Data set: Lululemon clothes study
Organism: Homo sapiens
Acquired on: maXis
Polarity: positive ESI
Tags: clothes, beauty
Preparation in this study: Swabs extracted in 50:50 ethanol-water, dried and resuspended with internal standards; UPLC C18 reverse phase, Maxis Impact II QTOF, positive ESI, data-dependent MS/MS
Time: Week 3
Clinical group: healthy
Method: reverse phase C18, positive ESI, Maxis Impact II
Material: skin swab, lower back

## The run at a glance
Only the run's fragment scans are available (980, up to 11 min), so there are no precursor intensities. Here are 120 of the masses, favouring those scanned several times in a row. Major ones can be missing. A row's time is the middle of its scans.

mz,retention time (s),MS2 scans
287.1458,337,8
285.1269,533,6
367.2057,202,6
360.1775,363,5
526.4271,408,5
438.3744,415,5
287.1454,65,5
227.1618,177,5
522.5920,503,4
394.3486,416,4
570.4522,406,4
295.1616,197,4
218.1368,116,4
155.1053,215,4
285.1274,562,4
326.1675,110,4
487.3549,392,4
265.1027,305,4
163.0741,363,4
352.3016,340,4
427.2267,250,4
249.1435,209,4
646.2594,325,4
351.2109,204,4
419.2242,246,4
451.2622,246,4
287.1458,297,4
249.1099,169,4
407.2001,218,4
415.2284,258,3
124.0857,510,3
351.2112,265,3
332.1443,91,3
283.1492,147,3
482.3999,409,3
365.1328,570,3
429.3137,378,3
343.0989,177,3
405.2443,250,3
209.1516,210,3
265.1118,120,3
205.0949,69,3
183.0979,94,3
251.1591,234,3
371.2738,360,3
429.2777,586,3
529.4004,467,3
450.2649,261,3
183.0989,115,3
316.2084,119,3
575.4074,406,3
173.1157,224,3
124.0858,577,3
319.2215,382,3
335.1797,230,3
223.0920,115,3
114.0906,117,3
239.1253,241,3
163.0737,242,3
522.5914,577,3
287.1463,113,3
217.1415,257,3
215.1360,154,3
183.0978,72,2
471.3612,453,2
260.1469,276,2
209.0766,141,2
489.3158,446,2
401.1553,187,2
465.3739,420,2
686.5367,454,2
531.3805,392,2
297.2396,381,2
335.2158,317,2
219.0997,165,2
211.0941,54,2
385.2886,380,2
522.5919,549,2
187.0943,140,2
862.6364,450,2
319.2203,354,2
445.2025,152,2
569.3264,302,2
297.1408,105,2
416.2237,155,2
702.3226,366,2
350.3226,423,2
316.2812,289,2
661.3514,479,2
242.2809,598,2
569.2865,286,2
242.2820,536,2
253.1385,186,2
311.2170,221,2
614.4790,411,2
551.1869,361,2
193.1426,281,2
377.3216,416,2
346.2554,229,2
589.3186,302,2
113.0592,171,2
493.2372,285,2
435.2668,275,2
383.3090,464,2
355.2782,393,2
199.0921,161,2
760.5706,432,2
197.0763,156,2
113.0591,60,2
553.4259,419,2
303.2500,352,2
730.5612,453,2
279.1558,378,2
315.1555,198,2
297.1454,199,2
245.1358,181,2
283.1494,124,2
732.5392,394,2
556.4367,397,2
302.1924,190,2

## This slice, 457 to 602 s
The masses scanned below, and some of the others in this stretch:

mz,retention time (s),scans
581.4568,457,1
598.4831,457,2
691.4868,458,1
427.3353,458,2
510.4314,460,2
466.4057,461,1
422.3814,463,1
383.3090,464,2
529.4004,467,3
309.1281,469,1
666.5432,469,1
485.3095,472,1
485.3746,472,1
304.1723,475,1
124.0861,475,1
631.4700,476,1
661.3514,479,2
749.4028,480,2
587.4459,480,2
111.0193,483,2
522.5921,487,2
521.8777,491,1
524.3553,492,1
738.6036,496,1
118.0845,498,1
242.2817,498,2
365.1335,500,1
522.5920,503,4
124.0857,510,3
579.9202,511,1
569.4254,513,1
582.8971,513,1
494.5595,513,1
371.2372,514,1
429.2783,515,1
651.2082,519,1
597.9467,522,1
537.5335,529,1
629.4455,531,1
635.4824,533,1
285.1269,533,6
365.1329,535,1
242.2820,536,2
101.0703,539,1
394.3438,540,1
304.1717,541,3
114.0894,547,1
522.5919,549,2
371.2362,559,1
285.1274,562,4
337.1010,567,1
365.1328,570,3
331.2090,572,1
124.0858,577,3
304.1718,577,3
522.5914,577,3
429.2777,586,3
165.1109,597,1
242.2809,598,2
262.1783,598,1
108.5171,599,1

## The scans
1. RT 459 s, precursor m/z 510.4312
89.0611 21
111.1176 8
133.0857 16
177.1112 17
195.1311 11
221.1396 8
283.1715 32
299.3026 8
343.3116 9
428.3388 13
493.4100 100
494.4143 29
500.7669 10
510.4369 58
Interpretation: Ion formula probably C27H60NO7+. Another ion of the same compound would help confirm this. (p = 0.71).
Fragment ions:
- 510.4369 C27H60NO7+ precursor
- 493.4100 C27H57O7+ (NH3 lost)
- 111.1176 C8H15+

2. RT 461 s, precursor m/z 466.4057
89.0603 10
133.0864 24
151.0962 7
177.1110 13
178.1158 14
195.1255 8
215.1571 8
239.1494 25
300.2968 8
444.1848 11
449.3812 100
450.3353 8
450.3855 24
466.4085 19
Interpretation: Ion formula probably C25H56NO6+. Another ion of the same compound would help confirm this. (p = 0.71).
Fragment ions:
- 466.4085 C25H56NO6+ precursor
- 449.3812 C25H53O6+ (NH3 lost)
- 239.1494 C10H23O6+
- 151.0962 C6H15O4+

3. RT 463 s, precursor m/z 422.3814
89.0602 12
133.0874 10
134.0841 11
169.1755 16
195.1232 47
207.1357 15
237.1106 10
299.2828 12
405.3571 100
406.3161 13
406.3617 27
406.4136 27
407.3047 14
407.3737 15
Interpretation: Ion formula probably C23H52NO5+. This scan alone may not settle the call. (p = 0.73).
Fragment ions:
- 405.3571 C23H49O5+ (NH3 lost)
- 195.1232 C8H19O5+
Chance of each structure for C23H48O5 [M+NH4]+:
- 2-[2-[2-(2-pentadecoxyethoxy)ethoxy]ethoxy]ethanol, CCCCCCCCCCCCCCCOCCOCCOCCOCCO 29%
- none of these 71%

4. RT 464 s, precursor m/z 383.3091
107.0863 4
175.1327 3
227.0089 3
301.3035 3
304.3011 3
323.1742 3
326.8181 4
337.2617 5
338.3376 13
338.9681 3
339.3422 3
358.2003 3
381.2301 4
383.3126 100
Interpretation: Ion formula probably C21H44NaO4+. Another ion of the same compound would help confirm this.

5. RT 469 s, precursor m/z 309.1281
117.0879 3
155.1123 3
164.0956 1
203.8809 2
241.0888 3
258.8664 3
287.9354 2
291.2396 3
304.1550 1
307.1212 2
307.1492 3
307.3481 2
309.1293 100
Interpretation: Ion formula probably C14H22NaO6+. Another ion of the same compound would help confirm this.

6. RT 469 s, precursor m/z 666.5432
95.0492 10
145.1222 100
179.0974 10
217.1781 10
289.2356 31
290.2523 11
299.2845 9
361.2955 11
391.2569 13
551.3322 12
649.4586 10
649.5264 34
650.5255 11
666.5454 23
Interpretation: Ion formula probably C36H76NO9+. This scan alone may not settle the call. (p = 0.69).
Fragment ions:
- 666.5454 C36H76NO9+ precursor
- 650.5255 C35H72NO9+ (CH4 lost)
- 649.5264 C36H73O9+ (NH3 lost)
- 361.2955 C20H41O5+
- 289.2356 C16H33O4+
- 217.1781 C12H25O3+
- 145.1222 C8H17O2+
- 95.0492 C6H7O+
Chance of each structure for C36H72O9 [M+NH4]+:
- 1,6,11,16,21,26,31,36,41-nonaoxacyclopentatetracontane, C1CCOCCCCOCCCCOCCCCOCCCCOCCCCOCCCCOCCCCOCCCCOC1 30%
- none of these 70%

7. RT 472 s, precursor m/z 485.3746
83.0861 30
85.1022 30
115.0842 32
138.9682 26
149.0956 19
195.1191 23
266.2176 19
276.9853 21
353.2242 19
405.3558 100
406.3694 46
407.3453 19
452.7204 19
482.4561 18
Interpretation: By mass alone: 85.1022 C6H13+, 83.0861 C6H11+.

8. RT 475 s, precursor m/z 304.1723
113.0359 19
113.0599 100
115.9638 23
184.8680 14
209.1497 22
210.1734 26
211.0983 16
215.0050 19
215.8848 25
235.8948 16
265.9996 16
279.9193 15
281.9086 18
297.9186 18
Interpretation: Ion formula probably C14H26NO6+. This scan alone may not settle the call. Some main peaks are unassigned, so the spectrum may be mixed.

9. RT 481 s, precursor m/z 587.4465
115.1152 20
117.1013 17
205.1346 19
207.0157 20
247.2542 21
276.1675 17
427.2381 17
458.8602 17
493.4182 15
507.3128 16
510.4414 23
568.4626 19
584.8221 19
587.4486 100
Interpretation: By mass alone: 117.1013 C5H13N2O+.

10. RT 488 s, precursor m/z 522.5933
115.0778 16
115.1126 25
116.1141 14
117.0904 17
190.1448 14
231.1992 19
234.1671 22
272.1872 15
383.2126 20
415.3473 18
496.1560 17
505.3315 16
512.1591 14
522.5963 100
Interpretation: Ion formula probably C36H76N+. This scan alone may not settle the call. Some main peaks are unassigned, so the spectrum may be mixed.

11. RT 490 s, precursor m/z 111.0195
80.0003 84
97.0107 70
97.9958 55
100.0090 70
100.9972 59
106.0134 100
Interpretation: Ion formula probably C2H8O3P+. This scan alone may not settle the call. Some main peaks are unassigned, so the spectrum may be mixed.

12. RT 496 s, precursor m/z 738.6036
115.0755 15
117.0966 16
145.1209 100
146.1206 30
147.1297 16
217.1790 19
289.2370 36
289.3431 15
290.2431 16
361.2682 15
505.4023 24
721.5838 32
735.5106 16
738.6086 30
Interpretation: Losses from the precursor: NH3 to 721.5838.

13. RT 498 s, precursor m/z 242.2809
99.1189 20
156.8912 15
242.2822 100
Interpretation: Ion formula probably C16H36N+. This scan alone may not settle the call.

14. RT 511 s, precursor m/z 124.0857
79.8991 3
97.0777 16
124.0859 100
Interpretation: Likely formula C6H9N3 ([M+H]+, ion C6H10N3+). This scan alone may not settle the call. (p = 0.88).
Fragment ions:
- 124.0859 C6H10N3+ precursor
- 97.0777 C5H9N2+ (HCN lost)
Chance of each structure for C6H9N3 [M+H]+:
- 2-amino-4,6-dimethylpyrimidine, Cc1cc(C)nc(N)n1 31%
- 3,5-Dimethylpyrazin-2-amine, Cc1cnc(N)c(C)n1 4%
- none of these 65%

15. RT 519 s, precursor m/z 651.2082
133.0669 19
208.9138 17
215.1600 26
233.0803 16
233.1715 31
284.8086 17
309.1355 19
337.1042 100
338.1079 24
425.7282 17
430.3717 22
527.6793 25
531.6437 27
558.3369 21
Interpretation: No annotation.

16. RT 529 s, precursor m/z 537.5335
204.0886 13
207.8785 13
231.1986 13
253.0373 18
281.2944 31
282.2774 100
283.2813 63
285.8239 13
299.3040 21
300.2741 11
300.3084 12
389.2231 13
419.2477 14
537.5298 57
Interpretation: Ion formula C34H69N2O2+; adduct and structure open. This scan alone may not settle the call.

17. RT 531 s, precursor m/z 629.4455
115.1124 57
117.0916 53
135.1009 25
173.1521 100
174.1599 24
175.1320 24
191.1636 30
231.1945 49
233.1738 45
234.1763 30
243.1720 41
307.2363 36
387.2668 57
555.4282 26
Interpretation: By mass alone: 174.1599 C8H20N3O+, 135.1009 C6H15O3+.

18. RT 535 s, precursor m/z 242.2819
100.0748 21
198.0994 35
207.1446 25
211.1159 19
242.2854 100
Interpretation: Ion formula probably C16H36N+. This scan alone may not settle the call.

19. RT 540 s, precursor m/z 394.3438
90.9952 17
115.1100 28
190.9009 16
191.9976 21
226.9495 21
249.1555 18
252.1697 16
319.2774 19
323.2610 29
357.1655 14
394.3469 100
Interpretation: Ion formula probably C28H44N+. This scan alone may not settle the call.

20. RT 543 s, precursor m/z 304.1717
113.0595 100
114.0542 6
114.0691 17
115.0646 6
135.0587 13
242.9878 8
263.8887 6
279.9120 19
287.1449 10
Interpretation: Tentative formulas, best first: C13H26N3O3S+, score 0.13. Losses from the precursor: NH3 to 287.1449.

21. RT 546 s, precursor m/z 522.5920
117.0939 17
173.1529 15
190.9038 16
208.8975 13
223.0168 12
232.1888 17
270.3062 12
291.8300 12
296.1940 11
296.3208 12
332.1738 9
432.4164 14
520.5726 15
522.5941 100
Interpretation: Ion formula probably C36H76N+. This scan alone may not settle the call. Some main peaks are unassigned, so the spectrum may be mixed.

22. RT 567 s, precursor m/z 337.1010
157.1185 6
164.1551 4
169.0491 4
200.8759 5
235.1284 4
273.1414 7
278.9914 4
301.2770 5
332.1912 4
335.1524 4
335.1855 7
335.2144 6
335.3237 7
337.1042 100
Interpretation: Ion formula probably C18H18NaO5+. Another ion of the same compound would help confirm this.

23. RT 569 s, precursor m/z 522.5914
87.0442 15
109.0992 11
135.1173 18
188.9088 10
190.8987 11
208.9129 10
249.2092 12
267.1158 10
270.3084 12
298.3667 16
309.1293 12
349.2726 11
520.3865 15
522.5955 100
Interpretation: Ion formula probably C36H76N+. This scan alone may not settle the call.

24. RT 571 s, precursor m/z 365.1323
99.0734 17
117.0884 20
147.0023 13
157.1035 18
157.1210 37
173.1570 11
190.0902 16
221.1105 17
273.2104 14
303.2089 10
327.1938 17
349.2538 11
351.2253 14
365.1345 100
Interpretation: Ion formula probably C20H22NaO5+. Another ion of the same compound would help confirm this.

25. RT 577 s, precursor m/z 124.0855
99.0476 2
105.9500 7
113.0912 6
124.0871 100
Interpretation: Ion formula C6H10N3+; adduct and structure open. This scan alone may not settle the call.

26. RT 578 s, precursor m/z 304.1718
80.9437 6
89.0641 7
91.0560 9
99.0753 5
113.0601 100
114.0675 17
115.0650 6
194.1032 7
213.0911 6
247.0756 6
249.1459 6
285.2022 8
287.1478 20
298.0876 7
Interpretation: Likely formula C14H22O6 ([M+NH4]+, ion C14H26NO6+). This scan alone may not settle the call. (p = 0.80).
Fragment ions:
- 287.1478 C14H23O6+ (NH3 lost)
- 194.1032 C7H16NO5+
- 113.0601 C6H9O2+
- 91.0560 C7H7+
Chance of each structure for C14H22O6 [M+NH4]+:
- C=C(C)C(=O)OCCOCCOCCOC(=O)C(=C)C 40%
- CC=CC(=O)OCCOCCOCCOC(=O)C=CC 3%
- none of these 57%

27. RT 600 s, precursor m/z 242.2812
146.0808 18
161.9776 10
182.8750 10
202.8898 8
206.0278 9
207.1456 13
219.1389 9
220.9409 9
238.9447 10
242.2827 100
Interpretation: Ion formula probably C16H36N+. This scan alone may not settle the call.

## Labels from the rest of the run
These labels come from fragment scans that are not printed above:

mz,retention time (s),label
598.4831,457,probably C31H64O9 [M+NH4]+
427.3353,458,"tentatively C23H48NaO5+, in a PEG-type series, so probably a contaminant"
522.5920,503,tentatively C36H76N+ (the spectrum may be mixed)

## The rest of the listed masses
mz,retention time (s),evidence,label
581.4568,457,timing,probably [M+H]+ of the molecule that gives 598.4831 (C31H64O9)
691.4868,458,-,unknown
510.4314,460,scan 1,tentatively C27H60NO7+
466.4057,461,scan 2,tentatively C25H56NO6+
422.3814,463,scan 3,tentatively C23H52NO5+
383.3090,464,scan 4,"tentatively C21H44NaO4+, in a PEG-type series, so probably a contaminant"
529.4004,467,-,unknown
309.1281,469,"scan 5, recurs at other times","tentatively C14H22NaO6+ (perhaps background, or a peak's tail)"
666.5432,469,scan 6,tentatively C36H76NO9+
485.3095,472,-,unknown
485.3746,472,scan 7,unknown
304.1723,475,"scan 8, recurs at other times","tentatively C14H26NO6+ (the spectrum may be mixed) (perhaps background, or a peak's tail)"
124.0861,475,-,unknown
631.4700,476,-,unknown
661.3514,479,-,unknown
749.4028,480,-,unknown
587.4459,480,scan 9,unknown
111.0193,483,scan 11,tentatively C2H8O3P+ (the spectrum may be mixed)
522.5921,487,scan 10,tentatively C36H76N+ (the spectrum may be mixed)
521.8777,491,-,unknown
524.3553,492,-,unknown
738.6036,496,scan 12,unknown
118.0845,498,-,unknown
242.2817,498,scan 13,tentatively C16H36N+
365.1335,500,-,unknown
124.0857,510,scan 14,probably C6H9N3 [M+H]+
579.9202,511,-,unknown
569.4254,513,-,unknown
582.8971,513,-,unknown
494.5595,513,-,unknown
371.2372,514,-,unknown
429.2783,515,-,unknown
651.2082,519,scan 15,unknown
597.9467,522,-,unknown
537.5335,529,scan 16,probably C34H69N2O2+
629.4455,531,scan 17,unknown
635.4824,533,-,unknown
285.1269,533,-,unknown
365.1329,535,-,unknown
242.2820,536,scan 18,tentatively C16H36N+
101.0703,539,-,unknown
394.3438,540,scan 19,tentatively C28H44N+
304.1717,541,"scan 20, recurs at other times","unknown (perhaps background, or a peak's tail)"
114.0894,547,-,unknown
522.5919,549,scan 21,tentatively C36H76N+ (the spectrum may be mixed)
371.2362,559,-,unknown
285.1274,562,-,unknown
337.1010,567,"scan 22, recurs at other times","tentatively C18H18NaO5+ (perhaps background, or a peak's tail)"
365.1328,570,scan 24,tentatively C20H22NaO5+
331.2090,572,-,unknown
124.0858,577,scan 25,probably C6H10N3+
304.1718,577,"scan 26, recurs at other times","probably C14H22O6 [M+NH4]+ (perhaps background, or a peak's tail)"
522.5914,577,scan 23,tentatively C36H76N+
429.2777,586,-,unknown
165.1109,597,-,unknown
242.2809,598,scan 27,tentatively C16H36N+
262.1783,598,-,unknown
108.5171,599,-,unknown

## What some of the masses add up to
- At 457 s, 2 masses probably come from one molecule, C31H64O9: 598.4831 [M+NH4]+ and 581.4568 [M+H]+.